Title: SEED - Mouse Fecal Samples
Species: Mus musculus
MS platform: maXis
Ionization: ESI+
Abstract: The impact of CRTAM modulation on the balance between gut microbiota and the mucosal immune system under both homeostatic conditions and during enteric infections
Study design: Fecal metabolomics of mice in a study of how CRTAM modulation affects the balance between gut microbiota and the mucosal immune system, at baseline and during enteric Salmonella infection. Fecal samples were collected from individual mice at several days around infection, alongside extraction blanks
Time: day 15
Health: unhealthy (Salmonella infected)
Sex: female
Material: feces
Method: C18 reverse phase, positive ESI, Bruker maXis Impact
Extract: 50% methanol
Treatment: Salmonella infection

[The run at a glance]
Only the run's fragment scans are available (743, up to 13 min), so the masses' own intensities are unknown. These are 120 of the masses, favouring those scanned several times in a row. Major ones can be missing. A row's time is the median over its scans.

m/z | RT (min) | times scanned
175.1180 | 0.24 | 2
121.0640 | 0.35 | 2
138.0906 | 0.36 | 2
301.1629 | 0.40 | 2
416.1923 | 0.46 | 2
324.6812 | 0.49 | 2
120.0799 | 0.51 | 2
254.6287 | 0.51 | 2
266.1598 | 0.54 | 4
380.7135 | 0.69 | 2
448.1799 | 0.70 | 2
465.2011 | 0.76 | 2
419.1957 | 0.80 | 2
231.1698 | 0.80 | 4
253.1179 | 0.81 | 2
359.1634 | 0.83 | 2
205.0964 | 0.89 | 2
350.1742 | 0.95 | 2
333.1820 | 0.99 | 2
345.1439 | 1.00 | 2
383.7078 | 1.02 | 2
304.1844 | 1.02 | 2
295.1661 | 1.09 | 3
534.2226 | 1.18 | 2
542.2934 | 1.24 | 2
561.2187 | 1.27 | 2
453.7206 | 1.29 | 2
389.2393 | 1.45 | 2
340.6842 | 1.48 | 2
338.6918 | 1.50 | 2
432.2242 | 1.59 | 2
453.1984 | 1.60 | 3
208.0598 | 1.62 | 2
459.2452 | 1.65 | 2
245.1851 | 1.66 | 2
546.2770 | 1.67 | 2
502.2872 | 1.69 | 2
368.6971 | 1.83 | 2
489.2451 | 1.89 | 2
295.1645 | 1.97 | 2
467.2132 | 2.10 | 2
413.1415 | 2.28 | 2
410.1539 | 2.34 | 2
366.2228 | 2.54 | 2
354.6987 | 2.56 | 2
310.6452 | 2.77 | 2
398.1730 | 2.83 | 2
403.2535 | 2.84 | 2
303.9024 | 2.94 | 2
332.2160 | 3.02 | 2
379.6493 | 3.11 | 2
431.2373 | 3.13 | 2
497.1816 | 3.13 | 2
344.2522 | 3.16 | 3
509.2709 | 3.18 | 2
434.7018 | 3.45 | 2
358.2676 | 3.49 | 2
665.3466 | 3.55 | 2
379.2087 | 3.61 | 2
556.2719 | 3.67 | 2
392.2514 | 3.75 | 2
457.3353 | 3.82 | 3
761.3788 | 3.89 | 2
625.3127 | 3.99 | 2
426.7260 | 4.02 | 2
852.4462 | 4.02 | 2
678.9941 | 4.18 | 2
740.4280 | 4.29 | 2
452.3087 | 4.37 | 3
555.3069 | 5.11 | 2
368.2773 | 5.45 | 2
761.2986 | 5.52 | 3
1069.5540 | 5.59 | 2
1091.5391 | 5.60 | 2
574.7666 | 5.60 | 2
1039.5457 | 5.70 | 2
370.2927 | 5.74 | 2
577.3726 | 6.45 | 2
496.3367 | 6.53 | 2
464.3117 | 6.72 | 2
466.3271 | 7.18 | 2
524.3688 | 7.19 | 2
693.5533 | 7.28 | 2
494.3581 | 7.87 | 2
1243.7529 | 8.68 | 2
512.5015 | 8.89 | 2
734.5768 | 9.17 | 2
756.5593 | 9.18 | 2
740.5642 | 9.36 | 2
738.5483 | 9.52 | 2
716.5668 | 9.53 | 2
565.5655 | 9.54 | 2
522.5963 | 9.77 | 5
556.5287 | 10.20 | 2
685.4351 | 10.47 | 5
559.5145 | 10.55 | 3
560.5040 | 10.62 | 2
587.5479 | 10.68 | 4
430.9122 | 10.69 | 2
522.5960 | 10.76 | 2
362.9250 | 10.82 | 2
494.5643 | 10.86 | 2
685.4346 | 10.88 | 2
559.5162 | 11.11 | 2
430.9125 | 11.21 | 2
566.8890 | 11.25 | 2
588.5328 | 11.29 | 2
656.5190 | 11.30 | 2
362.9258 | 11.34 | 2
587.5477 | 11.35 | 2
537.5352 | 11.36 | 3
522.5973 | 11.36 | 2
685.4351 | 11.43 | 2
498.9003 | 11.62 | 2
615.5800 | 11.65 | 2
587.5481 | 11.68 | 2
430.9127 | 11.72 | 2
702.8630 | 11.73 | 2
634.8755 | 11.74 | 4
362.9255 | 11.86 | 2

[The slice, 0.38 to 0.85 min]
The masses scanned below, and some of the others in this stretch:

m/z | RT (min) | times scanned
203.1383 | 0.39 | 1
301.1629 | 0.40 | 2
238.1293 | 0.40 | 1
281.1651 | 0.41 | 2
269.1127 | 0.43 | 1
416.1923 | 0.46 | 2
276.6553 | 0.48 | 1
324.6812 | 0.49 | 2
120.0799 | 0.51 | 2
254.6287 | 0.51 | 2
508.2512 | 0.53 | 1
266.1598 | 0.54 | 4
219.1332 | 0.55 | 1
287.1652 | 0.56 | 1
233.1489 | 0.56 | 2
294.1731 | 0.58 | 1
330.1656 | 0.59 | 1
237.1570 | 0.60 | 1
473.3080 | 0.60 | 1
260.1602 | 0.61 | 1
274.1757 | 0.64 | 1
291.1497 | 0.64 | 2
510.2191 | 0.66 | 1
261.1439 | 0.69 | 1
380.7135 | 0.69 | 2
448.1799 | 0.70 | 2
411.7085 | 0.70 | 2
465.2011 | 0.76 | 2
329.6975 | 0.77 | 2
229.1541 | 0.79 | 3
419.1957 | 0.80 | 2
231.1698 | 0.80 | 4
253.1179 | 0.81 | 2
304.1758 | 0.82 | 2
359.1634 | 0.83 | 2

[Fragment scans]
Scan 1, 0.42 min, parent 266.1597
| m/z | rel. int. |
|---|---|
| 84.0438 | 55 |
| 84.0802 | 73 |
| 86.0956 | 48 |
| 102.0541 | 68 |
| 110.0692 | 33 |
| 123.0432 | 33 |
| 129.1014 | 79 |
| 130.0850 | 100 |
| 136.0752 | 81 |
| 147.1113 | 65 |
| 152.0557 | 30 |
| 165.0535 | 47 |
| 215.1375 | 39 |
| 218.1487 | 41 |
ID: Small ions: 147.1113 C6H15N2O2+, 102.0541 C4H8NO2+, 86.0956 C5H12N+, 84.0802 C5H10N+. Often a marker: 86.0956 (leucine or isoleucine immonium), 84.0802 (lysine or pipecolate immonium); isomers are possible.

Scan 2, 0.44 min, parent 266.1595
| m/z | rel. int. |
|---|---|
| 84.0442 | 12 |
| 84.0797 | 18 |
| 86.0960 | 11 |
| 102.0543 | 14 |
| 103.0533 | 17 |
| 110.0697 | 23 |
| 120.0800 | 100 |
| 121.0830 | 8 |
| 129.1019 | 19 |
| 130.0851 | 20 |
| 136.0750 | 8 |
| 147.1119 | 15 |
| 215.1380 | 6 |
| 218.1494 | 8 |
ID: Precursor loses C6H12O6 to 86.0960. Small ions: 129.1019 C6H13N2O+, 102.0543 C4H8NO2+, 86.0960 C5H12N+, 84.0797 C5H10N+. Often a marker: 84.0797 (lysine or pipecolate immonium); isomers are possible. Formula candidates: C12H20N5O2+, score 0.31.

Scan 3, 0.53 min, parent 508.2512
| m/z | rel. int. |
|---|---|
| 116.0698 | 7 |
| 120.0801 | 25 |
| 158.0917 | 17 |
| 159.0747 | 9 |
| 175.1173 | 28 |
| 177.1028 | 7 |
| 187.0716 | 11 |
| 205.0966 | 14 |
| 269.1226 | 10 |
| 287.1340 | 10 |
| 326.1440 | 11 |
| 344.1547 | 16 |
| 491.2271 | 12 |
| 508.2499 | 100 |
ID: Small ions: 159.0747 C6H11N2O3+, 116.0698 C5H10NO2+.

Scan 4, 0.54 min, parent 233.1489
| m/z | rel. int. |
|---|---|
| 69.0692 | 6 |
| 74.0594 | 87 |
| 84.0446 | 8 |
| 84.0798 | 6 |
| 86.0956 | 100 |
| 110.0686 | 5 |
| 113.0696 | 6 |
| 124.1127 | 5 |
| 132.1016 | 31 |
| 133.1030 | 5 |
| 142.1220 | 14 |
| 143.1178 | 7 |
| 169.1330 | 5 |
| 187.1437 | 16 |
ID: C10H21N2O4+; most likely C10H20N2O4 as [M+H]+. No structure assigned. Likely class: Carboxylic acids and derivatives.
Candidates for C10H20N2O4 [M+H]+, with the chance of each: Thr-Ile, CCC(C)C(NC(=O)C(N)C(C)O)C(=O)O: 0.18; Threonylleucine, CC(C)CC(NC(=O)C(N)C(C)O)C(=O)O: 0.06; something else: 0.76
Assigned peaks: 187.1437 C9H19N2O2+ (loss of CH2O2); 169.1330 C9H17N2O+ (loss of CH2O2 + H2O); 143.1178 C7H15N2O+ (loss of C3H6O3); 142.1220 C8H16NO+ (loss of C2H5NO3); 132.1016 C6H14NO2+; 113.0696 C5H9N2O+; 86.0956 C5H12N+; 84.0798 C5H10N+; 84.0446 C4H6NO+; 74.0594 C3H8NO+; 69.0692 C5H9+

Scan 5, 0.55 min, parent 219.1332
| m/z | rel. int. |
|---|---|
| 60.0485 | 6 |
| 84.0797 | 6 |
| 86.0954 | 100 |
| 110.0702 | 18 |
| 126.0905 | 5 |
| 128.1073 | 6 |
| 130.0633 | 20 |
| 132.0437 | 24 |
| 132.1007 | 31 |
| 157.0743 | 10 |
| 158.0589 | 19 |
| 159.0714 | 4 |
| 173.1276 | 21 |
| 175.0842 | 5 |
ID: C9H19N2O4+; most likely C9H18N2O4 as [M+H]+. No structure assigned. Likely class: Carboxylic acids and derivatives. A better scan would help confirm this.
Candidates for C9H18N2O4 [M+H]+, with the chance of each: Serylleucine, CC(C)CC(NC(=O)C(N)CO)C(=O)O: 0.17; Ser-Ile, CCC(C)C(NC(=O)C(N)CO)C(=O)O: 0.05; Leu-Ser, CC(C)CC(N)C(=O)NC(CO)C(=O)O: 0.03; something else: 0.75
Assigned peaks: 173.1276 C8H17N2O2+ (loss of CH2O2); 132.1007 C6H14NO2+ (loss of C3H5NO2); 130.0633 C9H8N+; 126.0905 C7H12NO+ (loss of C2H7NO3); 86.0954 C5H12N+; 84.0797 C5H10N+

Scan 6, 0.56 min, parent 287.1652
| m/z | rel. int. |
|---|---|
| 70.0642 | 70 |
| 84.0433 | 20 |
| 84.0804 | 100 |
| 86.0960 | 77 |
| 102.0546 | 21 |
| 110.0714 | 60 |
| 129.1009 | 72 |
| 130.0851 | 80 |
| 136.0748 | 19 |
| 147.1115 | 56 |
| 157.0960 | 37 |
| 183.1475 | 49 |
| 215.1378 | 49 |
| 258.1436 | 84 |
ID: Small ions: 86.0960 C5H12N+, 84.0804 C5H10N+, 84.0433 C4H6NO+, 70.0642 C4H8N+. Often a marker: 86.0960 (leucine or isoleucine immonium), 84.0804 (lysine or pipecolate immonium), 84.0433 (glutamate or glutamine fragment); isomers are possible.

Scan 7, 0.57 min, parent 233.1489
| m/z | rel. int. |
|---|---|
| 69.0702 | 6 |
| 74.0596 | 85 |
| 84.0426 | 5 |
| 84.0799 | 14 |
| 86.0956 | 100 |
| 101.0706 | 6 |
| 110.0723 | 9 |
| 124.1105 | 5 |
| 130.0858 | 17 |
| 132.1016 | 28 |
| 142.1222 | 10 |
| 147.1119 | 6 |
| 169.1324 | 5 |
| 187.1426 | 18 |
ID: C10H21N2O4+; most likely C10H20N2O4 as [M+H]+. No structure assigned. Likely class: Carboxylic acids and derivatives.
Candidates for C10H20N2O4 [M+H]+, with the chance of each: Thr-Ile, CCC(C)C(NC(=O)C(N)C(C)O)C(=O)O: 0.18; Threonylleucine, CC(C)CC(NC(=O)C(N)C(C)O)C(=O)O: 0.06; something else: 0.76
Assigned peaks: 187.1426 C9H19N2O2+ (loss of CH2O2); 169.1324 C9H17N2O+ (loss of CH2O2 + H2O); 147.1119 C6H15N2O2+ (loss of C4H6O2); 142.1222 C8H16NO+ (loss of C2H5NO3); 132.1016 C6H14NO2+; 130.0858 C6H12NO2+; 124.1105 C8H14N+; 101.0706 C4H9N2O+; 86.0956 C5H12N+; 84.0799 C5H10N+; 84.0426 C4H6NO+; 74.0596 C3H8NO+; 69.0702 C5H9+

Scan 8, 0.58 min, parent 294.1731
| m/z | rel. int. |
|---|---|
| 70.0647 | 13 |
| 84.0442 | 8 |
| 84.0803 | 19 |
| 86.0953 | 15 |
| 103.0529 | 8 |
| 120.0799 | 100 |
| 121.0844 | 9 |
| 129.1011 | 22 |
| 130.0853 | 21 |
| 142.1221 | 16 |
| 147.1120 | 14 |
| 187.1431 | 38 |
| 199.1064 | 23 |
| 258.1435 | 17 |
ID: Small ions: 142.1221 C8H16NO+, 103.0529 C8H7+, 86.0953 C5H12N+, 84.0803 C5H10N+, 84.0442 C4H6NO+, 70.0647 C4H8N+. Often a marker: 84.0803 (lysine or pipecolate immonium); isomers are possible.

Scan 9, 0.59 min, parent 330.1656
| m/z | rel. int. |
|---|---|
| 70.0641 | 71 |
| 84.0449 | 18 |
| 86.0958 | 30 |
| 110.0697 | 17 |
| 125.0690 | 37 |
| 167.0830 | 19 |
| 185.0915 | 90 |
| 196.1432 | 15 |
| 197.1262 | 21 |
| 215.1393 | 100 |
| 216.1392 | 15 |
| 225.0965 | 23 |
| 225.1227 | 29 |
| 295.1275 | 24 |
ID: [M+H]+ of C14H23N3O6; a weak lead is Asp-Pro-Val, CC(C)C(NC(=O)C1CCCN1C(=O)C(N)CC(=O)O)C(=O)O or something close to it.
Assigned peaks: 295.1275 C14H19N2O5+ (loss of H2O + NH3); 225.1227 C11H17N2O3+; 225.0965 C11H15NO4+•; 215.1393 C13H17N3+•; 197.1262 C10H17N2O2+; 196.1432 C10H18N3O+; 185.0915 C8H13N2O3+; 125.0690 C6H9N2O+; 110.0697 C5H8N3+; 86.0958 C5H12N+; 70.0641 C4H8N+

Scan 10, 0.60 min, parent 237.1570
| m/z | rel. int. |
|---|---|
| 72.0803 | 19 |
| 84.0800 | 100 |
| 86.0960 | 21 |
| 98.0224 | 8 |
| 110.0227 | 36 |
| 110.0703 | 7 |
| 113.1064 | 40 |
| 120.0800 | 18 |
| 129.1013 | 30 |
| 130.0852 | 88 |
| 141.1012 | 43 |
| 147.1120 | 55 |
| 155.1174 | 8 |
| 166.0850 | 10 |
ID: Ion formula probably C13H21N2O2+. A better scan would help confirm this.
Candidates for C13H20N2O2 [M+H]+, with the chance of each: N-(4-aminobutyl)-3-(4-hydroxyphenyl)propanimidic acid, NCCCCNC(=O)CCc1ccc(O)cc1: 0.39; something else: 0.61
Assigned peaks: 166.0850 C9H12NO2+ (loss of C4H9N); 155.1174 C8H15N2O+ (loss of C5H6O); 147.1120 C6H15N2O2+ (loss of C7H6); 141.1012 C7H13N2O+ (loss of C6H8O); 130.0852 C6H12NO2+; 129.1013 C6H13N2O+; 113.1064 C6H13N2+; 110.0227 C5H4NO2+; 98.0224 C4H4NO2+; 86.0960 C5H12N+; 84.0800 C5H10N+; 72.0803 C4H10N+

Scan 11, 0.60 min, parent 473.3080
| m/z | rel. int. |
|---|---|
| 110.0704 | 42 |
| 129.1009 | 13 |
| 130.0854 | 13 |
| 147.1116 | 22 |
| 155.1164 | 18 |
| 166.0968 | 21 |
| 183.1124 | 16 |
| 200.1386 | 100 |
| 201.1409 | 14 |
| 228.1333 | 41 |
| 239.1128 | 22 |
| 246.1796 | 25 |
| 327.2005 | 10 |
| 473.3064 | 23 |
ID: C21H41N6O6+; most likely C21H40N6O6 as [M+H]+. No structure assigned. Likely class: Polypeptides.
Candidates for C21H40N6O6 [M+H]+, with the chance of each: CC(C)CC(NC(=O)C(N)CC(N)=O)C(=O)NC(C(=O)NC(CCCCN)C(=O)O)C(C)C (in silico): 0.08; CCC(C)C(NC(=O)C(N)CC(N)=O)C(=O)NC(C(=O)NC(CCCCN)C(=O)O)C(C)C (in silico): 0.06; something else: 0.86
Assigned peaks: 473.3064 C21H41N6O6+ (precursor); 327.2005 C15H27N4O4+; 246.1796 C11H24N3O3+; 239.1128 C10H15N4O3+; 228.1333 C10H18N3O3+; 200.1386 C9H18N3O2+; 183.1124 C9H15N2O2+; 166.0968 C8H12N3O+; 155.1164 C8H15N2O+; 147.1116 C6H15N2O2+; 130.0854 C6H12NO2+; 129.1009 C6H13N2O+; 110.0704 C5H8N3+

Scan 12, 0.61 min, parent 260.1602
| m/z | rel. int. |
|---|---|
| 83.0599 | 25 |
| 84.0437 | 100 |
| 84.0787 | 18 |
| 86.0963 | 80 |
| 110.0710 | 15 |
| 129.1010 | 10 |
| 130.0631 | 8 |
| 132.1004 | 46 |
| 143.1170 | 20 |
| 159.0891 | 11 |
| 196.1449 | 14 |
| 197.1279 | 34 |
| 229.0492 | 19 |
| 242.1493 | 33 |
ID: [M+H]+ of C11H21N3O4; a weak lead is Gln-Leu, CC(C)CC(NC(=O)C(N)CCC(N)=O)C(=O)O or something close to it. Likely class: Carboxylic acids and derivatives.
Assigned peaks: 242.1493 C11H20N3O3+ (loss of H2O); 197.1279 C10H17N2O2+ (loss of CH5NO2); 143.1170 C7H15N2O+; 132.1004 C6H14NO2+; 130.0631 C9H8N+; 129.1010 C6H13N2O+; 110.0710 C5H8N3+; 86.0963 C5H12N+; 84.0437 C4H6NO+; 83.0599 C4H7N2+

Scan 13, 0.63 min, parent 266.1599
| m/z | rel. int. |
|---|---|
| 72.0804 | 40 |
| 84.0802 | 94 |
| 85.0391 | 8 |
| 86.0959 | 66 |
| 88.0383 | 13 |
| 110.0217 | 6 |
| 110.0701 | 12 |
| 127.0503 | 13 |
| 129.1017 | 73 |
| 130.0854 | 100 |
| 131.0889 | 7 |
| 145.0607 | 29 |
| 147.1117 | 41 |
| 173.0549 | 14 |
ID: Precursor loses C6H12O6 to 86.0959. Small ions: 88.0383 C3H6NO2+, 86.0959 C5H12N+, 85.0391 C3H5N2O+, 84.0802 C5H10N+, 72.0804 C4H10N+. Often a marker: 86.0959 (leucine or isoleucine immonium), 84.0802 (lysine or pipecolate immonium); isomers are possible. Formula candidates: C12H20N5O2+, score 0.12.

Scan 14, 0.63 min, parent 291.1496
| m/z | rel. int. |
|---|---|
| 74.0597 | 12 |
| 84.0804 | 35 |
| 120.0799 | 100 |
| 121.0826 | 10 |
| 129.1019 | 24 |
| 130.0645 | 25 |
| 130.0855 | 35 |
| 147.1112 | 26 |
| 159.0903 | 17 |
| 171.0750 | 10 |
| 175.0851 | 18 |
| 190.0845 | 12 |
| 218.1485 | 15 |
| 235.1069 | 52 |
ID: Small ions: 159.0903 C10H11N2+, 147.1112 C6H15N2O2+, 130.0645 C9H8N+, 129.1019 C6H13N2O+, 84.0804 C5H10N+, 74.0597 C3H8NO+. Often a marker: 159.0903 (tryptophan immonium), 130.0645 (indole methylene), 84.0804 (lysine or pipecolate immonium); isomers are possible.

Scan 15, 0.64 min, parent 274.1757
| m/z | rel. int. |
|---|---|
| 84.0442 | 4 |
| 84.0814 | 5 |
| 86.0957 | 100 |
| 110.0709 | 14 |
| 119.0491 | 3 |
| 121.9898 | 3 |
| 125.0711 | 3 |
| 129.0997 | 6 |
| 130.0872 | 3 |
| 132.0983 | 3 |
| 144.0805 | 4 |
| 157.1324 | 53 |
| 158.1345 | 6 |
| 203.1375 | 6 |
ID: C12H24N3O4+; most likely C12H23N3O4 as [M+H]+. No structure assigned. Likely class: Polypeptides.
Candidates for C12H23N3O4 [M+H]+, with the chance of each: Ile-Ala-Ala, CCC(C)C(N)C(=O)NC(C)C(=O)NC(C)C(=O)O: 0.15; Leu-Ala-Ala, CC(C)CC(N)C(=O)NC(C)C(=O)NC(C)C(=O)O: 0.11; something else: 0.74
Assigned peaks: 203.1375 C9H19N2O3+ (loss of C3H5NO); 157.1324 C8H17N2O+; 110.0709 C5H8N3+; 86.0957 C5H12N+

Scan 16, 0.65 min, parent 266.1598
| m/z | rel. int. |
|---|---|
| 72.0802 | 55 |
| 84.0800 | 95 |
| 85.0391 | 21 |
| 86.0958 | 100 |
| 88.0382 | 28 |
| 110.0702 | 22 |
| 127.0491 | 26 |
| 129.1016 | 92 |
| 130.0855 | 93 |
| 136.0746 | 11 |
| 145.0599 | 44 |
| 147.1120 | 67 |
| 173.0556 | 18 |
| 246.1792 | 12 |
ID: Precursor loses C6H12O6 to 86.0958. Small ions: 88.0382 C3H6NO2+, 86.0958 C5H12N+, 85.0391 C3H5N2O+, 84.0800 C5H10N+, 72.0802 C4H10N+. Often a marker: 86.0958 (leucine or isoleucine immonium), 84.0800 (lysine or pipecolate immonium); isomers are possible. Formula candidates: C12H20N5O2+, score 0.10.

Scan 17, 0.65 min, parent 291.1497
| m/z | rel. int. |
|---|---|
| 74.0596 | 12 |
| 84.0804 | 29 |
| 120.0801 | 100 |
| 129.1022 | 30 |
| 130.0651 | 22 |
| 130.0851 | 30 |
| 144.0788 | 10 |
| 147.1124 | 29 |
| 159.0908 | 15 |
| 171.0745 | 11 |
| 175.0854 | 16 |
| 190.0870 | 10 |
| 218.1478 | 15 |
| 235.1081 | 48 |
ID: Small ions: 130.0651 C9H8N+, 129.1022 C6H13N2O+, 84.0804 C5H10N+, 74.0596 C3H8NO+. Often a marker: 130.0651 (indole methylene), 84.0804 (lysine or pipecolate immonium); isomers are possible.

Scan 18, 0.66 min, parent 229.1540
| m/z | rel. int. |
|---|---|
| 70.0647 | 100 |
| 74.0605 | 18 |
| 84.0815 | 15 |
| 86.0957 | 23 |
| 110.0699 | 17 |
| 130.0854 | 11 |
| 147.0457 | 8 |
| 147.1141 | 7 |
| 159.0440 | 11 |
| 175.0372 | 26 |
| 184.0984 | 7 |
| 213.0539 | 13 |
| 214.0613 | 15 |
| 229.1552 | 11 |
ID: C11H21N2O3+; most likely C11H20N2O3 as [M+H]+. No structure assigned. Likely class: Carboxylic acids and derivatives.
Assigned peaks: 229.1552 C11H21N2O3+ (precursor); 130.0854 C6H12NO2+ (loss of C5H9NO); 86.0957 C5H12N+; 74.0605 C3H8NO+; 70.0647 C4H8N+

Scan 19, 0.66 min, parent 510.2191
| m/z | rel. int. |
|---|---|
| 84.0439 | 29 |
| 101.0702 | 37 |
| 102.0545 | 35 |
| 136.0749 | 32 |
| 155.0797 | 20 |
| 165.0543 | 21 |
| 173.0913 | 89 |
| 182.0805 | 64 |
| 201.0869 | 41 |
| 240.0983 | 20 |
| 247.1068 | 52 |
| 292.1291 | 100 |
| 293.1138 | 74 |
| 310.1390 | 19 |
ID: Small ions: 102.0545 C4H8NO2+, 101.0702 C4H9N2O+, 84.0439 C4H6NO+. Often a marker: 84.0439 (glutamate or glutamine fragment); isomers are possible.

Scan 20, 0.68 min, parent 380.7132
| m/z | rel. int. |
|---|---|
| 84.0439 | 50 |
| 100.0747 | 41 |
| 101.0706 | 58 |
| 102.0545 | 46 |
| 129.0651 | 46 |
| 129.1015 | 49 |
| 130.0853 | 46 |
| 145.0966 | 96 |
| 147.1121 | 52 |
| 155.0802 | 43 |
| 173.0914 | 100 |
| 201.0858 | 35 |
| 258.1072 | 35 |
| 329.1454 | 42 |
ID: Small ions: 102.0545 C4H8NO2+, 101.0706 C4H9N2O+, 84.0439 C4H6NO+. Often a marker: 84.0439 (glutamate or glutamine fragment); isomers are possible.

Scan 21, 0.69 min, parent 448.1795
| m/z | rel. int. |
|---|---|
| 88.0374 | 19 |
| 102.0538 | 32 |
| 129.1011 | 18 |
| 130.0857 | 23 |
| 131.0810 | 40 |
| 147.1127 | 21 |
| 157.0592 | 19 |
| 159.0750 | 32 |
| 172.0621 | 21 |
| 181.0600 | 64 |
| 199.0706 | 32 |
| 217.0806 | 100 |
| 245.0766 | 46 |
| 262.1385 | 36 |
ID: Small ions: 159.0750 C6H11N2O3+, 157.0592 C6H9N2O3+, 102.0538 C4H8NO2+. Formula candidates: C20H26N5O7+, score 0.08.

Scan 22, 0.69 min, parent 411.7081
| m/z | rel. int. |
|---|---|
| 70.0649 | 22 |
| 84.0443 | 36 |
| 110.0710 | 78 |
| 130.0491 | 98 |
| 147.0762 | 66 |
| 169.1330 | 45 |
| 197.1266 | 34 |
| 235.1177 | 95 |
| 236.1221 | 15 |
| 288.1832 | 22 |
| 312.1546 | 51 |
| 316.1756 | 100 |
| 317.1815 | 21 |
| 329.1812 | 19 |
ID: Small ions: 169.1330 C9H17N2O+, 130.0491 C5H8NO3+, 84.0443 C4H6NO+, 70.0649 C4H8N+. Often a marker: 84.0443 (glutamate or glutamine fragment), 70.0649 (proline immonium); isomers are possible.

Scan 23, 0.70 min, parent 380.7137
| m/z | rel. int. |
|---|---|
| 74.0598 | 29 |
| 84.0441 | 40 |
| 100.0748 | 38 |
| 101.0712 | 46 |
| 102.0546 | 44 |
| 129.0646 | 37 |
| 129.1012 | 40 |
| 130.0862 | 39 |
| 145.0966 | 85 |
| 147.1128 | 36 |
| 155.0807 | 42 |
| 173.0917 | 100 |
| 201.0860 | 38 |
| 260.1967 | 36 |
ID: Small ions: 130.0862 C6H12NO2+, 129.0646 C5H9N2O2+, 102.0546 C4H8NO2+, 101.0712 C4H9N2O+, 84.0441 C4H6NO+, 74.0598 C3H8NO+. Often a marker: 84.0441 (glutamate or glutamine fragment); isomers are possible.

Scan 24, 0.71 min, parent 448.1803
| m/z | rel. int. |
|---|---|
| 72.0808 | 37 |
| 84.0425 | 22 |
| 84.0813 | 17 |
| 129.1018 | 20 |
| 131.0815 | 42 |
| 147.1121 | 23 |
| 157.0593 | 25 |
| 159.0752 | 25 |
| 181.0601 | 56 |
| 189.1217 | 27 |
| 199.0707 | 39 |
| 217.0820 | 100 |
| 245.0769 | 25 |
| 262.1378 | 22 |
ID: Small ions: 157.0593 C6H9N2O3+, 129.1018 C6H13N2O+, 84.0813 C5H10N+, 72.0808 C4H10N+. Often a marker: 84.0813 (lysine or pipecolate immonium); isomers are possible.

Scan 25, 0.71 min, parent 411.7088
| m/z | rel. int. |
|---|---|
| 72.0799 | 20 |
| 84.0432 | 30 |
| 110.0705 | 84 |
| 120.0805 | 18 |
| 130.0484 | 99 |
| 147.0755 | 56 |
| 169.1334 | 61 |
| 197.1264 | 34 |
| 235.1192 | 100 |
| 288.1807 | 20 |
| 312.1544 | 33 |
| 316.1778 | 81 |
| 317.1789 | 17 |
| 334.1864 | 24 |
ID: Small ions: 169.1334 C9H17N2O+, 130.0484 C5H8NO3+, 84.0432 C4H6NO+, 72.0799 C4H10N+. Often a marker: 84.0432 (glutamate or glutamine fragment); isomers are possible.

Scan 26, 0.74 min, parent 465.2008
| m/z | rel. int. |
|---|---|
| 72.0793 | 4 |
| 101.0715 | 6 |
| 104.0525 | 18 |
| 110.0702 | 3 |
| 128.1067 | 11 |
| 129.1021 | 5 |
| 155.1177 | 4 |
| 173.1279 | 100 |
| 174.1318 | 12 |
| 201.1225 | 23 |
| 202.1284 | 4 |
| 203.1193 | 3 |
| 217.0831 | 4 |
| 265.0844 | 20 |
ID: C18H33N4O8S+; most likely C18H32N4O8S as [M+H]+. No structure assigned. Likely class: Carboxylic acids and derivatives.
Candidates for C18H32N4O8S [M+H]+, with the chance of each: CSCCC(NC(=O)C(NC(=O)C(N)C(C)O)C(C)C)C(=O)NC(CC(=O)O)C(=O)O (in silico): 0.19; something else: 0.81
Assigned peaks: 265.0844 C9H17N2O5S+; 201.1225 C9H17N2O3+; 173.1279 C8H17N2O2+; 129.1021 C6H13N2O+; 128.1067 C7H14NO+; 104.0525 C4H10NS+

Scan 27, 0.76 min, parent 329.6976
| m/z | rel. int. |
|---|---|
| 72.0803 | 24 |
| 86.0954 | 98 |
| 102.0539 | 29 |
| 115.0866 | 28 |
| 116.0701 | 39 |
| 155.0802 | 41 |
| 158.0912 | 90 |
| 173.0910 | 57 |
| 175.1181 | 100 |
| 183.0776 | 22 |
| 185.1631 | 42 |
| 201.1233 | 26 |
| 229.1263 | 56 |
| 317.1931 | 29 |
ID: Small ions: 116.0701 C5H10NO2+, 115.0866 C5H11N2O+, 102.0539 C4H8NO2+, 86.0954 C5H12N+, 72.0803 C4H10N+. Often a marker: 86.0954 (leucine or isoleucine immonium); isomers are possible.

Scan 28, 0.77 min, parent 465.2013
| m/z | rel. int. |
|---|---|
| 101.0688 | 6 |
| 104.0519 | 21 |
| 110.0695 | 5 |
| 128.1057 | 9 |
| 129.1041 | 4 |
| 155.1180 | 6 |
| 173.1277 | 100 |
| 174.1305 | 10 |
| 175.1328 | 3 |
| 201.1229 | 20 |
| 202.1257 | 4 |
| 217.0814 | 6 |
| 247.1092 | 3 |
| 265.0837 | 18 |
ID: C18H33N4O8S+; most likely C18H32N4O8S as [M+H]+. No structure assigned. Likely class: Carboxylic acids and derivatives.
Candidates for C18H32N4O8S [M+H]+, with the chance of each: CSCCC(NC(=O)C(NC(=O)C(N)C(C)O)C(C)C)C(=O)NC(CC(=O)O)C(=O)O (in silico): 0.19; something else: 0.81
Assigned peaks: 265.0837 C9H17N2O5S+; 217.0814 C8H13N2O5+; 201.1229 C9H17N2O3+; 173.1277 C8H17N2O2+; 128.1057 C7H14NO+; 110.0695 C5H8N3+; 104.0519 C4H10NS+

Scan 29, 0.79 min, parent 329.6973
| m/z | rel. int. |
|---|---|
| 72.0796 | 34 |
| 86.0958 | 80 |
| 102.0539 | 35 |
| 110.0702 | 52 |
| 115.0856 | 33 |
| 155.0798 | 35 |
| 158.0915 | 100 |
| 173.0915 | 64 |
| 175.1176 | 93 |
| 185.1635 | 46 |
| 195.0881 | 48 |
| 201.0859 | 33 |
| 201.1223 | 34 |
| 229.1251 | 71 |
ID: Small ions: 115.0856 C5H11N2O+, 102.0539 C4H8NO2+, 86.0958 C5H12N+, 72.0796 C4H10N+. Often a marker: 86.0958 (leucine or isoleucine immonium); isomers are possible.

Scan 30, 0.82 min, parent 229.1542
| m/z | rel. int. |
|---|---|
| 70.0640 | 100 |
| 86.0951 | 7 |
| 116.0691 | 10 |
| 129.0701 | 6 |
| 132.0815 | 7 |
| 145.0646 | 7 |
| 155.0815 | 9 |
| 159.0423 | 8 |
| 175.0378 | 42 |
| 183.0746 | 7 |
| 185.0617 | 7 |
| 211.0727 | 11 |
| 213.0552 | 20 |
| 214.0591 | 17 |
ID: C11H21N2O3+; most likely C11H20N2O3 as [M+H]+. No structure assigned. Likely class: Carboxylic acids and derivatives.
Assigned peaks: 116.0691 C5H10NO2+; 86.0951 C5H12N+; 70.0640 C4H8N+

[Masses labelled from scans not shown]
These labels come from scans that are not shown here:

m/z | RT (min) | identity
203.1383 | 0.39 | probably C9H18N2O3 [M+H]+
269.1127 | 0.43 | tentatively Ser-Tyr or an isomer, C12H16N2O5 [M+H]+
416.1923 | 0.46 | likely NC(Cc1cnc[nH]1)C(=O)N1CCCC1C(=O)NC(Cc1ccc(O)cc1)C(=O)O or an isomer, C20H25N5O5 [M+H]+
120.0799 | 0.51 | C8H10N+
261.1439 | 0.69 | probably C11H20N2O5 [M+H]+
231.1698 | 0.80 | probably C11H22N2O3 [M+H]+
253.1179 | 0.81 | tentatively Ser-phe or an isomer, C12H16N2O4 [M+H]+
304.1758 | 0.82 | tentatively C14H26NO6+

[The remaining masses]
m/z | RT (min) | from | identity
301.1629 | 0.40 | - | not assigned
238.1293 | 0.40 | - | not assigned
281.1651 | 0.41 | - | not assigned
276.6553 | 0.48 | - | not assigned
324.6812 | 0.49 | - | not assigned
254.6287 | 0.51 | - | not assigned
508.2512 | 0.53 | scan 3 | not assigned
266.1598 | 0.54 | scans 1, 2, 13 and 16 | not assigned
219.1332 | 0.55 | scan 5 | probably C9H18N2O4 [M+H]+
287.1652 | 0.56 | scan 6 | not assigned
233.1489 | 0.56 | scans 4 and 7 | probably C10H20N2O4 [M+H]+
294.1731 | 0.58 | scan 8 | not assigned
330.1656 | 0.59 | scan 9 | tentatively Asp-Pro-Val or an isomer, C14H23N3O6 [M+H]+
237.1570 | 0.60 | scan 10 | tentatively C13H21N2O2+
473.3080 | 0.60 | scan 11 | probably C21H40N6O6 [M+H]+
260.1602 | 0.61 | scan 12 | tentatively Gln-Leu or an isomer, C11H21N3O4 [M+H]+
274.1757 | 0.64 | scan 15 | probably C12H23N3O4 [M+H]+
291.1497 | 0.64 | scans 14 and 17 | not assigned
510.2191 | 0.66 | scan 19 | not assigned
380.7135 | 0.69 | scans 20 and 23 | not assigned
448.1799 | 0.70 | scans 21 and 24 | not assigned
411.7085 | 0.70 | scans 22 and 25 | not assigned
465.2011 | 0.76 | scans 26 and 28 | probably C18H32N4O8S [M+H]+
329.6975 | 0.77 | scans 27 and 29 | not assigned
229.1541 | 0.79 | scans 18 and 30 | probably C11H20N2O3 [M+H]+
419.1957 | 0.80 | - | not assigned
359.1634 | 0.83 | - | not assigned